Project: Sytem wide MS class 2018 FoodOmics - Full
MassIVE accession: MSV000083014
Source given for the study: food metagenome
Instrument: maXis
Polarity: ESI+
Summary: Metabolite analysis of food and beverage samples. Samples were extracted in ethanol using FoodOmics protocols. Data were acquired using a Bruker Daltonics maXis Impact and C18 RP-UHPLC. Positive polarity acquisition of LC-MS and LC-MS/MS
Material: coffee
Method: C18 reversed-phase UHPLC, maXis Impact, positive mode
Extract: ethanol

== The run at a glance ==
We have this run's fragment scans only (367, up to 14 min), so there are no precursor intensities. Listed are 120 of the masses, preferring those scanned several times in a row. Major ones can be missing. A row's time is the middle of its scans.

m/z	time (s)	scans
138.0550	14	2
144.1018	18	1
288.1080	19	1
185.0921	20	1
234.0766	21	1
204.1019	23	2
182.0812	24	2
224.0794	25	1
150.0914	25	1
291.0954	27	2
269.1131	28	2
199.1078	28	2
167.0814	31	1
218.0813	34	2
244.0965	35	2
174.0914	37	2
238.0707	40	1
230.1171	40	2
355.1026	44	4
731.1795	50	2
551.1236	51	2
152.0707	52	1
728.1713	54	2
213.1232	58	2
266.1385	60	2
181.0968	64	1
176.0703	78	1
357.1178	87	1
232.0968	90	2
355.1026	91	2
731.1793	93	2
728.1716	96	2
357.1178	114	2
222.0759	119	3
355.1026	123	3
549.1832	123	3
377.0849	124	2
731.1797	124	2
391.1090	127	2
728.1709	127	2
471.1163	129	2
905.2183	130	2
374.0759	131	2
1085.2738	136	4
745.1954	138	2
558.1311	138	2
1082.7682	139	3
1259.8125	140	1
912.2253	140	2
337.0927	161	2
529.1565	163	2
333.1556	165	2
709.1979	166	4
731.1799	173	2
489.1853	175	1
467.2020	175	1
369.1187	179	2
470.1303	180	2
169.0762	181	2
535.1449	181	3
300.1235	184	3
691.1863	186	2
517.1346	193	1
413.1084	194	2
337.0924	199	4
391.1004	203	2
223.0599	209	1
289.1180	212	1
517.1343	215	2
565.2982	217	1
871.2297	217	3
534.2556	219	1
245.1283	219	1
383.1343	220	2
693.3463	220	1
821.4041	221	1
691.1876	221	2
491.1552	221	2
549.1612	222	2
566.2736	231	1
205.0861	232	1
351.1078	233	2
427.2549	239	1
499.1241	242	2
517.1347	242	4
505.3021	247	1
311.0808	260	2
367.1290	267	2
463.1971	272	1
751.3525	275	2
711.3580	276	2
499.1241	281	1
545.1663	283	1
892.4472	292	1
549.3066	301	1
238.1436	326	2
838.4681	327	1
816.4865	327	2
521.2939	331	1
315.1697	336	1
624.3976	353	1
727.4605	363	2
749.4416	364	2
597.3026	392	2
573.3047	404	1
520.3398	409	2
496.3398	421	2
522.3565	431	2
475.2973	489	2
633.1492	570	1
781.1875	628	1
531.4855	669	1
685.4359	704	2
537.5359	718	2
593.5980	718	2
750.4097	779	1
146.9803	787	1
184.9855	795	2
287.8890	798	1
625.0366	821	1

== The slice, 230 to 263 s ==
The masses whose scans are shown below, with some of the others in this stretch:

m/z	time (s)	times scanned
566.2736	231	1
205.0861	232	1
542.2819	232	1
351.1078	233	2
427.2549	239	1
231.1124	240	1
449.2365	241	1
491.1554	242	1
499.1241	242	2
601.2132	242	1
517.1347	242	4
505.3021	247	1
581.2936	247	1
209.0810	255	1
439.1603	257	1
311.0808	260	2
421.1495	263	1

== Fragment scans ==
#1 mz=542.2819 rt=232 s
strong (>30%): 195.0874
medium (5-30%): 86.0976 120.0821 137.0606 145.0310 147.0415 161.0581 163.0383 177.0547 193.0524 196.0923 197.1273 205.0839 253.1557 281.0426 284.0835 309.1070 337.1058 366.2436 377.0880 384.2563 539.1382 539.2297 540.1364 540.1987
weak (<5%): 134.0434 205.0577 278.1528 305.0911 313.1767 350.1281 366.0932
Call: Ion C24H40N5O9+, likely [M+H]+ of C24H39N5O9; structure open. A better scan would help confirm this. Estimated probability 0.88.
Peak assignments:
- 137.0606 = C8H9O2+
- 177.0547 = C10H9O3+
- 195.0874 = C8H11N4O2+
- 205.0577 = C5H9N4O5+
- 205.0839 = C10H11N3O2+•
- 253.1557 = C13H21N2O3+
- 284.0835 = C6H14N5O8+
- 313.1767 = C15H25N2O5+

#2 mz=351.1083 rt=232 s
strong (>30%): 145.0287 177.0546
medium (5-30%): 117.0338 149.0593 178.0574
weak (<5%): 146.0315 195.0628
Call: Composition C17H19O8+; not identified further. Estimated probability 1.00.
Peak assignments:
- 117.0338 = C8H5O+
- 145.0287 = C9H5O2+
- 149.0593 = C9H9O2+
- 177.0546 = C10H9O3+ loss of C7H10O5

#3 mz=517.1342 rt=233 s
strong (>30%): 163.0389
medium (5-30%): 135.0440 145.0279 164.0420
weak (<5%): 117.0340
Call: Isochlorogenic acid A, O=C(C=Cc1ccc(O)c(O)c1)OC1CC(O)(C(=O)O)CC(OC(=O)C=Cc2ccc(O)c(O)c2)C1O or a close isomer (C25H24O12, [M+H]+). Estimated probability 0.95.
Candidates for C25H24O12 [M+H]+, with the chance of each:
- Isochlorogenic acid A, O=C(C=Cc1ccc(O)c(O)c1)OC1CC(O)(C(=O)O)CC(OC(=O)C=Cc2ccc(O)c(O)c2)C1O: 0.42
- 3,4-di-O-caffeoylquinic acid, O=C(C=Cc1ccc(O)c(O)c1)OC1CC(O)(C(=O)O)CC(O)C1OC(=O)C=Cc1ccc(O)c(O)c1: 0.17
- Cynarin, O=C(C=Cc1ccc(O)c(O)c1)OC1CC(OC(=O)C=Cc2ccc(O)c(O)c2)(C(=O)O)CC(O)C1O: 0.13
- 1,4-Dicaffeoylquinic acid, O=C(C=Cc1ccc(O)c(O)c1)OC1C(O)CC(OC(=O)C=Cc2ccc(O)c(O)c2)(C(=O)O)CC1O: 0.06
- other: 0.22
Peak assignments:
- 135.0440 = C8H7O2+
- 145.0279 = C9H5O2+

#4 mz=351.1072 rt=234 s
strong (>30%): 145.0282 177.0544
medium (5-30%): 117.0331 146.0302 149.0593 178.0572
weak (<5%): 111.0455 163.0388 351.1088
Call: Composition C17H19O8+; not identified further. Estimated probability 1.00.
Peak assignments:
- 117.0331 = C8H5O+
- 145.0282 = C9H5O2+
- 149.0593 = C9H9O2+
- 177.0544 = C10H9O3+ loss of C7H10O5
- 351.1088 = precursor

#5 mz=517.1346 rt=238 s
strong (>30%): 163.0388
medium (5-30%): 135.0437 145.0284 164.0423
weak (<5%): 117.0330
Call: Isochlorogenic acid A, O=C(C=Cc1ccc(O)c(O)c1)OC1CC(O)(C(=O)O)CC(OC(=O)C=Cc2ccc(O)c(O)c2)C1O or a close isomer (C25H24O12, [M+H]+). Estimated probability 0.95.
Candidates for C25H24O12 [M+H]+, with the chance of each:
- Isochlorogenic acid A, O=C(C=Cc1ccc(O)c(O)c1)OC1CC(O)(C(=O)O)CC(OC(=O)C=Cc2ccc(O)c(O)c2)C1O: 0.42
- 3,4-di-O-caffeoylquinic acid, O=C(C=Cc1ccc(O)c(O)c1)OC1CC(O)(C(=O)O)CC(O)C1OC(=O)C=Cc1ccc(O)c(O)c1: 0.17
- Cynarin, O=C(C=Cc1ccc(O)c(O)c1)OC1CC(OC(=O)C=Cc2ccc(O)c(O)c2)(C(=O)O)CC(O)C1O: 0.13
- 1,4-Dicaffeoylquinic acid, O=C(C=Cc1ccc(O)c(O)c1)OC1C(O)CC(OC(=O)C=Cc2ccc(O)c(O)c2)(C(=O)O)CC1O: 0.06
- other: 0.22
Peak assignments:
- 135.0437 = C8H7O2+
- 145.0284 = C9H5O2+

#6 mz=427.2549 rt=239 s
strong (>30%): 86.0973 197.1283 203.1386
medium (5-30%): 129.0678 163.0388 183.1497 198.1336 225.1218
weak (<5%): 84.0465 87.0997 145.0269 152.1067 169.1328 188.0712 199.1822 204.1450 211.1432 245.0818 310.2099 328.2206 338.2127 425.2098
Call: Ion C20H35N4O6+, likely [M+H]+ of C20H34N4O6; structure open. Estimated probability 0.82.
Candidates for C20H34N4O6 [M+H]+, with the chance of each:
- CC(C)CC(NC(=O)C(CC(C)C)NC(=O)C1CCC(=O)N1)C(=O)NC(C)C(=O)O (in silico): 0.07
- CCC(C)C(NC(=O)C1CCC(=O)N1)C(=O)NC(C(=O)NC(C)C(=O)O)C(C)CC (in silico): 0.05
- CCC(C)C(NC(=O)C1CCC(=O)N1)C(=O)NC(CC(C)C)C(=O)NC(C)C(=O)O (in silico): 0.03
- other: 0.85
Peak assignments:
- 86.0973 = C5H12N+
- 169.1328 = C9H17N2O+
- 183.1497 = C10H19N2O+
- 197.1283 = C10H17N2O2+
- 203.1386 = C9H19N2O3+

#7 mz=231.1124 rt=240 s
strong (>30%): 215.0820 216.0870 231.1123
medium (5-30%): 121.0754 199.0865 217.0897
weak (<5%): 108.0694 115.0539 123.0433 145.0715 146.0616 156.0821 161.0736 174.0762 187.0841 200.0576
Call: Ion C13H15N2O2+, likely [M+H]+ of C13H14N2O2; structure open. Estimated probability 0.87.
Candidates for C13H14N2O2 [M+H]+, with the chance of each:
- 2-methoxy-4-[(E)-2-(5-methyl-1H-pyrazol-3-yl)ethenyl]phenol, COc1cc(C=Cc2cc(C)[nH]n2)ccc1O: 0.08
- 3-methoxy-4-[(E)-2-(5-methyl-1H-pyrazol-3-yl)ethenyl]phenol, COc1cc(O)ccc1C=Cc1cc(C)[nH]n1: 0.05
- 2-methoxy-5-[2-(5-methyl-1H-pyrazol-3-yl)ethenyl]phenol, COc1ccc(C=Cc2cc(C)[nH]n2)cc1O: 0.04
- other: 0.83
Peak assignments:
- 121.0754 = C7H9N2+ loss of C6H6O2
- 199.0865 = C12H11N2O+ loss of CH4O
- 215.0820 = C12H11N2O2+ loss of CH4
- 231.1123 = precursor

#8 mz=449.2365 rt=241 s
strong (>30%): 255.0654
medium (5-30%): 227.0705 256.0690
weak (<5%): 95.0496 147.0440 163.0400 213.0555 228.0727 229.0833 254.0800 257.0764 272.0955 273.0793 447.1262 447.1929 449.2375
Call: Elutes with scan 6, and the two masses fit one molecule, C20H34N4O6, as [M+H]+ there and [M+Na]+ here. The ion is then C20H34N4NaO6+.

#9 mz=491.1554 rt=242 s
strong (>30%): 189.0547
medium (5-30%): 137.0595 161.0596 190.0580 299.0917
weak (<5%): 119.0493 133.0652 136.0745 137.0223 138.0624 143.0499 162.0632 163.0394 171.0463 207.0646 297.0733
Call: Tentative composition C24H27O11+. Estimated probability 0.58.
Peak assignments:
- 133.0652 = C9H9O+
- 137.0595 = C8H9O2+
- 161.0596 = C10H9O2+
- 189.0547 = C11H9O3+
- 207.0646 = C11H11O4+
- 299.0917 = C17H15O5+ loss of C7H12O6

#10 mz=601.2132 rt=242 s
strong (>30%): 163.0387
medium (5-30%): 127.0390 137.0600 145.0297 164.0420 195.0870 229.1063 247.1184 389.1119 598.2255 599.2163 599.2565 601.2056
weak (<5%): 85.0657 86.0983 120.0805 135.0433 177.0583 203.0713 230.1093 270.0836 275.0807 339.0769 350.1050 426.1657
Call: By mass alone: 137.0600 C8H9O2+, 127.0390 C6H7O3+. Formula: undetermined. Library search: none.

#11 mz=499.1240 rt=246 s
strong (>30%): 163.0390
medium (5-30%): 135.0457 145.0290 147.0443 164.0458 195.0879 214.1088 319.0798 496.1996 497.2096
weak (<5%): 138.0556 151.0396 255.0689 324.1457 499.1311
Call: Composition C25H23O11+; not identified further. Estimated probability 1.00.
Peak assignments:
- 145.0290 = C9H5O2+
- 147.0443 = C9H7O2+
- 151.0396 = C8H7O3+

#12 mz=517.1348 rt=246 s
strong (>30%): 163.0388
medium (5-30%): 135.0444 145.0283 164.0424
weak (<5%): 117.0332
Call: Isochlorogenic acid A, O=C(C=Cc1ccc(O)c(O)c1)OC1CC(O)(C(=O)O)CC(OC(=O)C=Cc2ccc(O)c(O)c2)C1O or a close isomer (C25H24O12, [M+H]+). Estimated probability 0.95.
Candidates for C25H24O12 [M+H]+, with the chance of each:
- Isochlorogenic acid A, O=C(C=Cc1ccc(O)c(O)c1)OC1CC(O)(C(=O)O)CC(OC(=O)C=Cc2ccc(O)c(O)c2)C1O: 0.42
- 3,4-di-O-caffeoylquinic acid, O=C(C=Cc1ccc(O)c(O)c1)OC1CC(O)(C(=O)O)CC(O)C1OC(=O)C=Cc1ccc(O)c(O)c1: 0.17
- Cynarin, O=C(C=Cc1ccc(O)c(O)c1)OC1CC(OC(=O)C=Cc2ccc(O)c(O)c2)(C(=O)O)CC(O)C1O: 0.13
- 1,4-Dicaffeoylquinic acid, O=C(C=Cc1ccc(O)c(O)c1)OC1C(O)CC(OC(=O)C=Cc2ccc(O)c(O)c2)(C(=O)O)CC1O: 0.06
- other: 0.22
Peak assignments:
- 135.0444 = C8H7O2+
- 145.0283 = C9H5O2+

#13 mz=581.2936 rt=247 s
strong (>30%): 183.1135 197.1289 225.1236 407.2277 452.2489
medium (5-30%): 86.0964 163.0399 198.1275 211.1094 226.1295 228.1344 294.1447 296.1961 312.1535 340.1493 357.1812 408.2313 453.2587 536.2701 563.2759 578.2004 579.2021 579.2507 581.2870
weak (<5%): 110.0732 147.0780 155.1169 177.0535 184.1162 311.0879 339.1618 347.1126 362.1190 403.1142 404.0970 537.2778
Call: Tentative composition C26H41N6O9+. Estimated probability 0.69.
Peak assignments:
- 86.0964 = C5H12N+
- 183.1135 = C9H15N2O2+
- 197.1289 = C10H17N2O2+
- 198.1275 = C14H16N+
- 225.1236 = C11H17N2O3+
- 228.1344 = C10H18N3O3+
- 294.1447 = C14H20N3O4+
- 296.1961 = C15H26N3O3+
- 357.1812 = C20H25N2O4+
- 452.2489 = C21H34N5O6+ loss of C5H7NO3
- 453.2587 = C23H37N2O7+ loss of C3H4N4O2
- 536.2701 = C25H38N5O8+ loss of CH3NO
- 581.2870 = precursor

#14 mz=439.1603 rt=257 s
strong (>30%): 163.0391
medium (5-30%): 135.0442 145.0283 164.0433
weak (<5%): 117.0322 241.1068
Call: Ion C21H27O10+, likely [M+H]+ of C21H26O10; structure open. Estimated probability 0.78.
Peak assignments:
- 135.0442 = C8H7O2+
- 145.0283 = C9H5O2+

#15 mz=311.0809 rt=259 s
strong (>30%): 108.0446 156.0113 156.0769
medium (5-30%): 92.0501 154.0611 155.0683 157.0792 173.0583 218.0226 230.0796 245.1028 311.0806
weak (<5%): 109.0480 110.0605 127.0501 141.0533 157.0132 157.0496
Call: Likely Sulfadimethoxine, COc1cc(NS(=O)(=O)c2ccc(N)cc2)nc(OC)n1 (C12H14N4O4S, [M+H]+). Estimated probability 0.79.
Candidates for C12H14N4O4S [M+H]+, with the chance of each:
- Sulfadimethoxine, COc1cc(NS(=O)(=O)c2ccc(N)cc2)nc(OC)n1: 0.79
- sulphamoprine, COc1cc(OC)nc(NS(=O)(=O)c2ccc(N)cc2)n1: 0.09
- Sulfadoxine, COc1ncnc(NS(=O)(=O)c2ccc(N)cc2)c1OC: 0.05
- other: 0.07
Peak assignments:
- 92.0501 = C6H6N+ from *c1ccc(N)cc1
- 108.0446 = C6H6NO+
- 154.0611 = C6H8N3O2+ from *Nc1cc(OC)nc(OC)n1
- 156.0113 = C6H6NO2S+ from *S(=O)(=O)c1ccc(N)cc1
- 156.0769 = C6H10N3O2+ from *Nc1cc(OC)nc(OC)n1
- 218.0226 = C6H8N3O4S+ from *S(=O)(=O)Nc1cc(OC)nc(OC)n1
- 245.1028 = C12H13N4O2+ loss of H2O2S
- 311.0806 = precursor

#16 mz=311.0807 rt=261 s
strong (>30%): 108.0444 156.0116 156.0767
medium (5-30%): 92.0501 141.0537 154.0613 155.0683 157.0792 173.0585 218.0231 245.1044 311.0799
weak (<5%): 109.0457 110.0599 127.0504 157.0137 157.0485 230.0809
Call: Likely Sulfadimethoxine, COc1cc(NS(=O)(=O)c2ccc(N)cc2)nc(OC)n1 (C12H14N4O4S, [M+H]+). Estimated probability 0.79.
Candidates for C12H14N4O4S [M+H]+, with the chance of each:
- Sulfadimethoxine, COc1cc(NS(=O)(=O)c2ccc(N)cc2)nc(OC)n1: 0.79
- sulphamoprine, COc1cc(OC)nc(NS(=O)(=O)c2ccc(N)cc2)n1: 0.09
- Sulfadoxine, COc1ncnc(NS(=O)(=O)c2ccc(N)cc2)c1OC: 0.05
- other: 0.07
Peak assignments:
- 92.0501 = C6H6N+ from *c1ccc(N)cc1
- 108.0444 = C6H6NO+
- 127.0504 = C5H7N2O2+ loss of C7H8N2O2S
- 154.0613 = C6H8N3O2+ from *Nc1cc(OC)nc(OC)n1
- 156.0116 = C6H6NO2S+ from *S(=O)(=O)c1ccc(N)cc1
- 156.0767 = C6H10N3O2+ from *Nc1cc(OC)nc(OC)n1
- 218.0231 = C6H8N3O4S+ from *S(=O)(=O)Nc1cc(OC)nc(OC)n1
- 245.1044 = C12H13N4O2+ loss of H2O2S
- 311.0799 = precursor

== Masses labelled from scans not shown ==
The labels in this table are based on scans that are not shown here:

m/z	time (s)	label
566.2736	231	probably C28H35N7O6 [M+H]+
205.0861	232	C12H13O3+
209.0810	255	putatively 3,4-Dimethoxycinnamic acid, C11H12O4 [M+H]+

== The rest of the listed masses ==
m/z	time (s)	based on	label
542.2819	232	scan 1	probably C24H39N5O9 [M+H]+
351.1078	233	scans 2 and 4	C17H19O8+
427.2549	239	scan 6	probably C20H34N4O6 [M+H]+
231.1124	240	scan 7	probably C13H14N2O2 [M+H]+
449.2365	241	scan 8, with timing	probably [M+Na]+ of the molecule that gives 427.2549 (C20H34N4O6)
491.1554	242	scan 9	tentatively C24H27O11+
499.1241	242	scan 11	C25H23O11+
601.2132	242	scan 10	unassigned
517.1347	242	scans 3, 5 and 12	Isochlorogenic acid A or an isomer, C25H24O12 [M+H]+
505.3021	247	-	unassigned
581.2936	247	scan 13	tentatively C26H41N6O9+
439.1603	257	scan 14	probably C21H26O10 [M+H]+
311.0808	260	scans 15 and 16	likely Sulfadimethoxine, C12H14N4O4S [M+H]+, often an added standard
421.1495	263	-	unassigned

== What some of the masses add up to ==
- At 239 s, 2 masses probably come from one molecule, C20H34N4O6: 427.2549 [M+H]+ and 449.2365 [M+Na]+.